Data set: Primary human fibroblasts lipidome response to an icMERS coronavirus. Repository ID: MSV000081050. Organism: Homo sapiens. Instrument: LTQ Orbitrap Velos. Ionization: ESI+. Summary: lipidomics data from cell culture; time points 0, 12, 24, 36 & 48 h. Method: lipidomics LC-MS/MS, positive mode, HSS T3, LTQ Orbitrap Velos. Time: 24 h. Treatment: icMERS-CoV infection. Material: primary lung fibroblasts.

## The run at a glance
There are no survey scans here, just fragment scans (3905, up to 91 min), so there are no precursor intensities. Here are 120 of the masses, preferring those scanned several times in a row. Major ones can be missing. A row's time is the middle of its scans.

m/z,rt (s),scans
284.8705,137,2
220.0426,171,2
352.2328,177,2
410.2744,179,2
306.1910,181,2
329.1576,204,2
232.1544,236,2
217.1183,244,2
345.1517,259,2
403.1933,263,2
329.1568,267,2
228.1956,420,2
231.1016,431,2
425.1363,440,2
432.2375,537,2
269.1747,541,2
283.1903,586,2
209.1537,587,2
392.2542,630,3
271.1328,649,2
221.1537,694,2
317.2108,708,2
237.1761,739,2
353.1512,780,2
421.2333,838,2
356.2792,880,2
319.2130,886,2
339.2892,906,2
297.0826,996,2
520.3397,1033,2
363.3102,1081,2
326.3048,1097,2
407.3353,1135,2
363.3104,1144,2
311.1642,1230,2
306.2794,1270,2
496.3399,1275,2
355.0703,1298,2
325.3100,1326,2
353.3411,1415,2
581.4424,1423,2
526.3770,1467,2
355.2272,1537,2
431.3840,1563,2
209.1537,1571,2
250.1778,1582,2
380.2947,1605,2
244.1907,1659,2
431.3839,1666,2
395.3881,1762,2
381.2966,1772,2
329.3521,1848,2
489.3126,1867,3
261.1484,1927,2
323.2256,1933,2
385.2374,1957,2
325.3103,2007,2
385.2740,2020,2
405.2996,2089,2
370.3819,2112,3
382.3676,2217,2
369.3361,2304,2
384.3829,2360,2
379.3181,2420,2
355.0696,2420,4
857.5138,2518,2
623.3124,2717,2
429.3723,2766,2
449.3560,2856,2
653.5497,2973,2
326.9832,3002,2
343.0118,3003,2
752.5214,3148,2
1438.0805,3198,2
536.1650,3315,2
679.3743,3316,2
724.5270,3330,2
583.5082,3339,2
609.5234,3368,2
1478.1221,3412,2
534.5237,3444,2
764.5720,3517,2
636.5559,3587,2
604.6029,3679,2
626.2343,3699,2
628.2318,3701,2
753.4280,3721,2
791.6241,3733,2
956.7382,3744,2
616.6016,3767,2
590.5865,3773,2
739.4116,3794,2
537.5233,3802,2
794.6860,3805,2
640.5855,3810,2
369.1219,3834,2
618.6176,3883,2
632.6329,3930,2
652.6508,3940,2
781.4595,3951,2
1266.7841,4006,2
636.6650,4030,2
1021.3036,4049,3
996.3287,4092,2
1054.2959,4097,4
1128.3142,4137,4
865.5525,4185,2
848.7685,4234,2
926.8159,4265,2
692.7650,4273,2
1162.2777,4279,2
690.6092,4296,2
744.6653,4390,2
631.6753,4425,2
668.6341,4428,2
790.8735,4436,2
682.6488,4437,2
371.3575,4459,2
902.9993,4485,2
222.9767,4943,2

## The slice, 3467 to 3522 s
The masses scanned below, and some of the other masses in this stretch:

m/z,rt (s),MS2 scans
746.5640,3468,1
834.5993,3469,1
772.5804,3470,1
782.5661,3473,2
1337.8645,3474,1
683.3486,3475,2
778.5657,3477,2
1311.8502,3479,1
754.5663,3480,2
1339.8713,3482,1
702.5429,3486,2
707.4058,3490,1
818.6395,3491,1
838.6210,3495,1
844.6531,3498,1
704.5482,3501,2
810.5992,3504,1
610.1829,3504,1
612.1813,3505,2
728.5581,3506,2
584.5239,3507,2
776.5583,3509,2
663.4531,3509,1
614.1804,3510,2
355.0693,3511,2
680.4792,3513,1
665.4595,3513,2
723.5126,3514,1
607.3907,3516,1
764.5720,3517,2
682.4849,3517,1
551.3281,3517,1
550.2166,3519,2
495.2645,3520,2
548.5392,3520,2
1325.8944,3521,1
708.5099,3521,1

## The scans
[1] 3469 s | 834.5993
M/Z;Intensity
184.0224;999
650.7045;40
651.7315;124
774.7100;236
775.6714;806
Tentative composition C48H85NO8P+. This scan alone may not settle the call. Much of the strong signal is not assigned to this ion.

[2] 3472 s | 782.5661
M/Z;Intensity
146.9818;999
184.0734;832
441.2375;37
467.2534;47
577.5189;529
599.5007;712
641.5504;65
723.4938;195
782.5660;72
Ion formula C42H82NNaO8P+; adduct and structure open. Likely class: Glycerophospholipids.
Peak formulas, by exact mass: 146.9818: C2H5NaO4P+; 467.2534: C23H41NaO6P+; 577.5189: C37H69O4+; 723.4938: C39H73NaO8P+ (loss of C3H9N); 782.5660: C42H82NNaO8P+ (precursor)

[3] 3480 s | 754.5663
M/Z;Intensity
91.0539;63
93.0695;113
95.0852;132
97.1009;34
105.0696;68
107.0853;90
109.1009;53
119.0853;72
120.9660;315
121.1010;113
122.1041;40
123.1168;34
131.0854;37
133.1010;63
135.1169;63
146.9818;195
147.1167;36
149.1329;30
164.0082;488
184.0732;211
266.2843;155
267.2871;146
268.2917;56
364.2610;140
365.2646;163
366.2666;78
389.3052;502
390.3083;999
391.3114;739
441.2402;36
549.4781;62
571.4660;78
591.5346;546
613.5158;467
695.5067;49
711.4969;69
By mass alone: 135.1169 C10H15+, 133.1010 C10H13+, 121.1010 C9H13+, 119.0853 C9H11+, 109.1009 C8H13+, 107.0853 C8H11+, 105.0696 C8H9+, 95.0852 C7H11+, 93.0695 C7H9+, 91.0539 C7H7+.

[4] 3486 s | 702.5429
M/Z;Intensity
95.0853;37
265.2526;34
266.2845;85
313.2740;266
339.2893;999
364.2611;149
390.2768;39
Likely formula C39H76NO7P ([M+H]+, ion C39H77NO7P+).
Peak formulas, by exact mass: 266.2845: C18H36N+; 313.2740: C19H37O3+; 339.2893: C21H39O3+; 364.2611: C18H39NO4P+

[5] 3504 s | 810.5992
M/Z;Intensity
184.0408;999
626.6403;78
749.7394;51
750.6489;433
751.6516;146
Tentative composition C46H85NO8P+.

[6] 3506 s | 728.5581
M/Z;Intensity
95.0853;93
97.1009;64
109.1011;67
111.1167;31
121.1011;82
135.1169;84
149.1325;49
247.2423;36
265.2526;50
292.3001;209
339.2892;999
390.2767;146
Likely formula C41H78NO7P ([M+H]+, ion C41H79NO7P+).
Peak formulas, by exact mass: 95.0853: C7H11+; 97.1009: C7H13+; 109.1011: C8H13+; 121.1011: C9H13+; 135.1169: C10H15+; 149.1325: C11H17+; 265.2526: C18H33O+; 292.3001: C20H38N+; 339.2892: C21H39O3+; 390.2767: C20H41NO4P+

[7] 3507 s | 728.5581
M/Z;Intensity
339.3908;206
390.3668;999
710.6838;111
Ion formula C41H79NO7P+; adduct and structure open. This scan alone may not settle the call. Much of the strong signal is not assigned to this ion.

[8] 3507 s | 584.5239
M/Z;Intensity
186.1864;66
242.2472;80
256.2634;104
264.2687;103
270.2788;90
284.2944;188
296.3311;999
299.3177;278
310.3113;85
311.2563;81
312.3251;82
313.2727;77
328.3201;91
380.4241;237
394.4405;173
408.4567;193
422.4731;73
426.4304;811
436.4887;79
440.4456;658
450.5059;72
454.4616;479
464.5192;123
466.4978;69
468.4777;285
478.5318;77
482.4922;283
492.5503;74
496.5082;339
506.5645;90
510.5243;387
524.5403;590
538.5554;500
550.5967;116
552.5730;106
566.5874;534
Ion formula C35H70NO5+; adduct and structure open.
Peak formulas, by exact mass: 242.2472: C15H32NO+; 256.2634: C16H34NO+; 264.2687: C18H34N+; 270.2788: C17H36NO+; 284.2944: C18H38NO+; 296.3311: C20H42N+; 310.3113: C20H40NO+; 312.3251: C20H42NO+; 313.2727: C19H37O3+; 328.3201: C20H42NO2+; 380.4241: C26H54N+; 394.4405: C27H56N+; 408.4567: C28H58N+; 422.4731: C29H60N+; 426.4304: C27H56NO2+; 436.4887: C30H62N+; 440.4456: C28H58NO2+; 454.4616: C29H60NO2+; 464.5192: C32H66N+; 466.4978: C31H64NO+; 468.4777: C30H62NO2+; 482.4922: C31H64NO2+; 496.5082: C32H66NO2+ (loss of C3H4O3); 510.5243: C33H68NO2+ (loss of C2H2O3)

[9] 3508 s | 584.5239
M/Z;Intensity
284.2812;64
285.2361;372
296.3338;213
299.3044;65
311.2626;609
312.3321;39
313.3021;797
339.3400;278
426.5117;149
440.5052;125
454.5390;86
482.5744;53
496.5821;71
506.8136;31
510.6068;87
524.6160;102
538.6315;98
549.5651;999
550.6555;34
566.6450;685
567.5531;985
Tentative composition C35H70NO5+. Much of the strong signal is not assigned to this ion.

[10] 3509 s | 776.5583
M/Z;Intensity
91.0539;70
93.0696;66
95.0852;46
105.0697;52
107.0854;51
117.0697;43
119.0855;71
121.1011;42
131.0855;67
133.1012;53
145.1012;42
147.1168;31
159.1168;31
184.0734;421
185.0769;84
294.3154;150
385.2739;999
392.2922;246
Ion formula C45H79NO7P+; adduct and structure open.
Peak formulas, by exact mass: 91.0539: C7H7+; 93.0696: C7H9+; 95.0852: C7H11+; 105.0697: C8H9+; 107.0854: C8H11+; 117.0697: C9H9+; 119.0855: C9H11+; 121.1011: C9H13+; 131.0855: C10H11+; 133.1012: C10H13+; 145.1012: C11H13+; 184.0734: C5H15NO4P+; 294.3154: C20H40N+; 385.2739: C25H37O3+; 392.2922: C20H43NO4P+

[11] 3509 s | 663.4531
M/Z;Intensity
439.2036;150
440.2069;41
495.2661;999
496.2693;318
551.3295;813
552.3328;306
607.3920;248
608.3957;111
[M+H]+, C42H63O4P, CC(C)(C)c1ccc(OP(=O)(Oc2ccc(C(C)(C)C)cc2C(C)(C)C)Oc2ccc(C(C)(C)C)cc2C(C)(C)C)c(C(C)(C)C)c1, Tris(2,4-di-tert-butylphenyl)phosphate [level 2] Regioisomers cannot be ruled out by MS2.
Peak formulas, by exact mass: 439.2036: C26H32O4P+; 495.2661: C30H40O4P+; 551.3295: C34H48O4P+; 607.3920: C38H56O4P+ (loss of C4H8)

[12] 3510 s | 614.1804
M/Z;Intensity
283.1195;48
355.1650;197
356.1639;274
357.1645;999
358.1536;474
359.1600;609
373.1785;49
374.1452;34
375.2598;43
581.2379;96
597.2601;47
Formula candidates: C29H32N3O10S+ 0.13.

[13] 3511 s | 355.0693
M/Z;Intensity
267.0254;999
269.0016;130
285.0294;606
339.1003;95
Reads as siloxane background ion. This scan alone may not settle the call.

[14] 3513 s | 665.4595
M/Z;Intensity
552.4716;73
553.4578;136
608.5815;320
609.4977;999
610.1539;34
Tentative composition C42H64O4P+. The selected precursor is its M+2 isotope peak.

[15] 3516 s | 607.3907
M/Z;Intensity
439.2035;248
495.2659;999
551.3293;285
Likely formula C38H55O4P ([M+H]+, ion C38H56O4P+). Likely class: Organic phosphoric acids and derivatives.
Possible structures for C38H55O4P [M+H]+ (probability): CC(C)(C)c1ccc(OP(=O)(Oc2ccc(C(C)(C)C)cc2C(C)(C)C)Oc2ccc(C(C)(C)C)cc2C(C)(C)C)cc1 (in silico): 0.16; (2-tert-butylphenyl) bis(2,4-ditert-butylphenyl) phosphate, CC(C)(C)c1ccc(OP(=O)(Oc2ccccc2C(C)(C)C)Oc2ccc(C(C)(C)C)cc2C(C)(C)C)c(C(C)(C)C)c1: 0.04; other: 0.80
Peak formulas, by exact mass: 439.2035: C26H32O4P+; 495.2659: C30H40O4P+; 551.3293: C34H48O4P+ (loss of C4H8)

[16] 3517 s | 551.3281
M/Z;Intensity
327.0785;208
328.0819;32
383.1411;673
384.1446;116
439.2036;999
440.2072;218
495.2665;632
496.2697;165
Tentatively bis(2,4-ditert-butylphenyl) phenyl phosphate, CC(C)(C)c1ccc(OP(=O)(Oc2ccccc2)Oc2ccc(C(C)(C)C)cc2C(C)(C)C)c(C(C)(C)C)c1 or a related isomer (C34H47O4P, [M+H]+). Likely class: Organic phosphoric acids and derivatives.
Possible structures for C34H47O4P [M+H]+ (probability): bis(2,4-ditert-butylphenyl) phenyl phosphate, CC(C)(C)c1ccc(OP(=O)(Oc2ccccc2)Oc2ccc(C(C)(C)C)cc2C(C)(C)C)c(C(C)(C)C)c1: 0.33; other: 0.67
Peak formulas, by exact mass: 327.0785: C18H16O4P+; 383.1411: C22H24O4P+; 439.2036: C26H32O4P+; 495.2665: C30H40O4P+ (loss of C4H8)

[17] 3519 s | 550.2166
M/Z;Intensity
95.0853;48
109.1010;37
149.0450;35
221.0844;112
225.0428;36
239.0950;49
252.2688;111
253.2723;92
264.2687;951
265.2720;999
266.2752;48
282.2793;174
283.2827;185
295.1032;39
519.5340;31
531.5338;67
Reads as siloxane background ion. This scan alone may not settle the call.

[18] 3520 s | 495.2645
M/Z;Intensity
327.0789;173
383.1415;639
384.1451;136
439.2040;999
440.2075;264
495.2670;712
Ion formula C30H40O4P+; adduct and structure open. Likely class: Organic phosphoric acids and derivatives.
Peak formulas, by exact mass: 327.0789: C18H16O4P+; 383.1415: C22H24O4P+; 439.2040: C26H32O4P+ (loss of C4H8); 495.2670: C30H40O4P+ (precursor)

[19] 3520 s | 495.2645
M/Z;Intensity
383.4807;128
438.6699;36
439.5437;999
Ion formula C30H40O4P+; adduct and structure open. This scan alone may not settle the call. Much of the strong signal is not assigned to this ion.

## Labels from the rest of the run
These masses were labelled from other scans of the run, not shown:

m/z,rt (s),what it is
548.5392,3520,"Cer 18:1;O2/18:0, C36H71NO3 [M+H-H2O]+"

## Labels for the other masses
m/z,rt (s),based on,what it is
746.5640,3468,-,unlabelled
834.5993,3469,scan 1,tentatively C48H85NO8P+ (the spectrum may be mixed)
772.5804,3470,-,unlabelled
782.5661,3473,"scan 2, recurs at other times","C42H82NNaO8P+ (perhaps background, or a peak's tail)"
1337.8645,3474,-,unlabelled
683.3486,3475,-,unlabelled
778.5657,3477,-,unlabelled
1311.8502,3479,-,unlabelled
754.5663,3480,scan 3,unlabelled
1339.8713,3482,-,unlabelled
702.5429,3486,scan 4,probably C39H76NO7P [M+H]+
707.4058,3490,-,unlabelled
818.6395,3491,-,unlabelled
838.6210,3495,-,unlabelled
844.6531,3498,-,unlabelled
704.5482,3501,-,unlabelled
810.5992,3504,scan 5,tentatively C46H85NO8P+
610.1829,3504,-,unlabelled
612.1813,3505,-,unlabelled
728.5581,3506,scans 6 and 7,probably C41H78NO7P [M+H]+
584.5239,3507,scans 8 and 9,C35H70NO5+
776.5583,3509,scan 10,C45H79NO7P+
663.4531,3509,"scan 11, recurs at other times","putatively Tris(2,4-di-tert-butylphenyl)phosphate, C42H63O4P [M+H]+, usually a lab contaminant (perhaps background, or a peak's tail)"
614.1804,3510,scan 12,unlabelled
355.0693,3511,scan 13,probably a siloxane background ion
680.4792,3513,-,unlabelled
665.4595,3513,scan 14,perhaps an isotope peak of C42H64O4P+
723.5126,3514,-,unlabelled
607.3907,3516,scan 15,probably C38H55O4P [M+H]+
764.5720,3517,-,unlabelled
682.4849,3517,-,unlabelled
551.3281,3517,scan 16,"tentatively bis(2,4-ditert-butylphenyl) phenyl phosphate or an isomer, C34H47O4P [M+H]+, usually a lab contaminant"
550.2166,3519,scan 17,probably a siloxane background ion
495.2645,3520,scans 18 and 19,C30H40O4P+
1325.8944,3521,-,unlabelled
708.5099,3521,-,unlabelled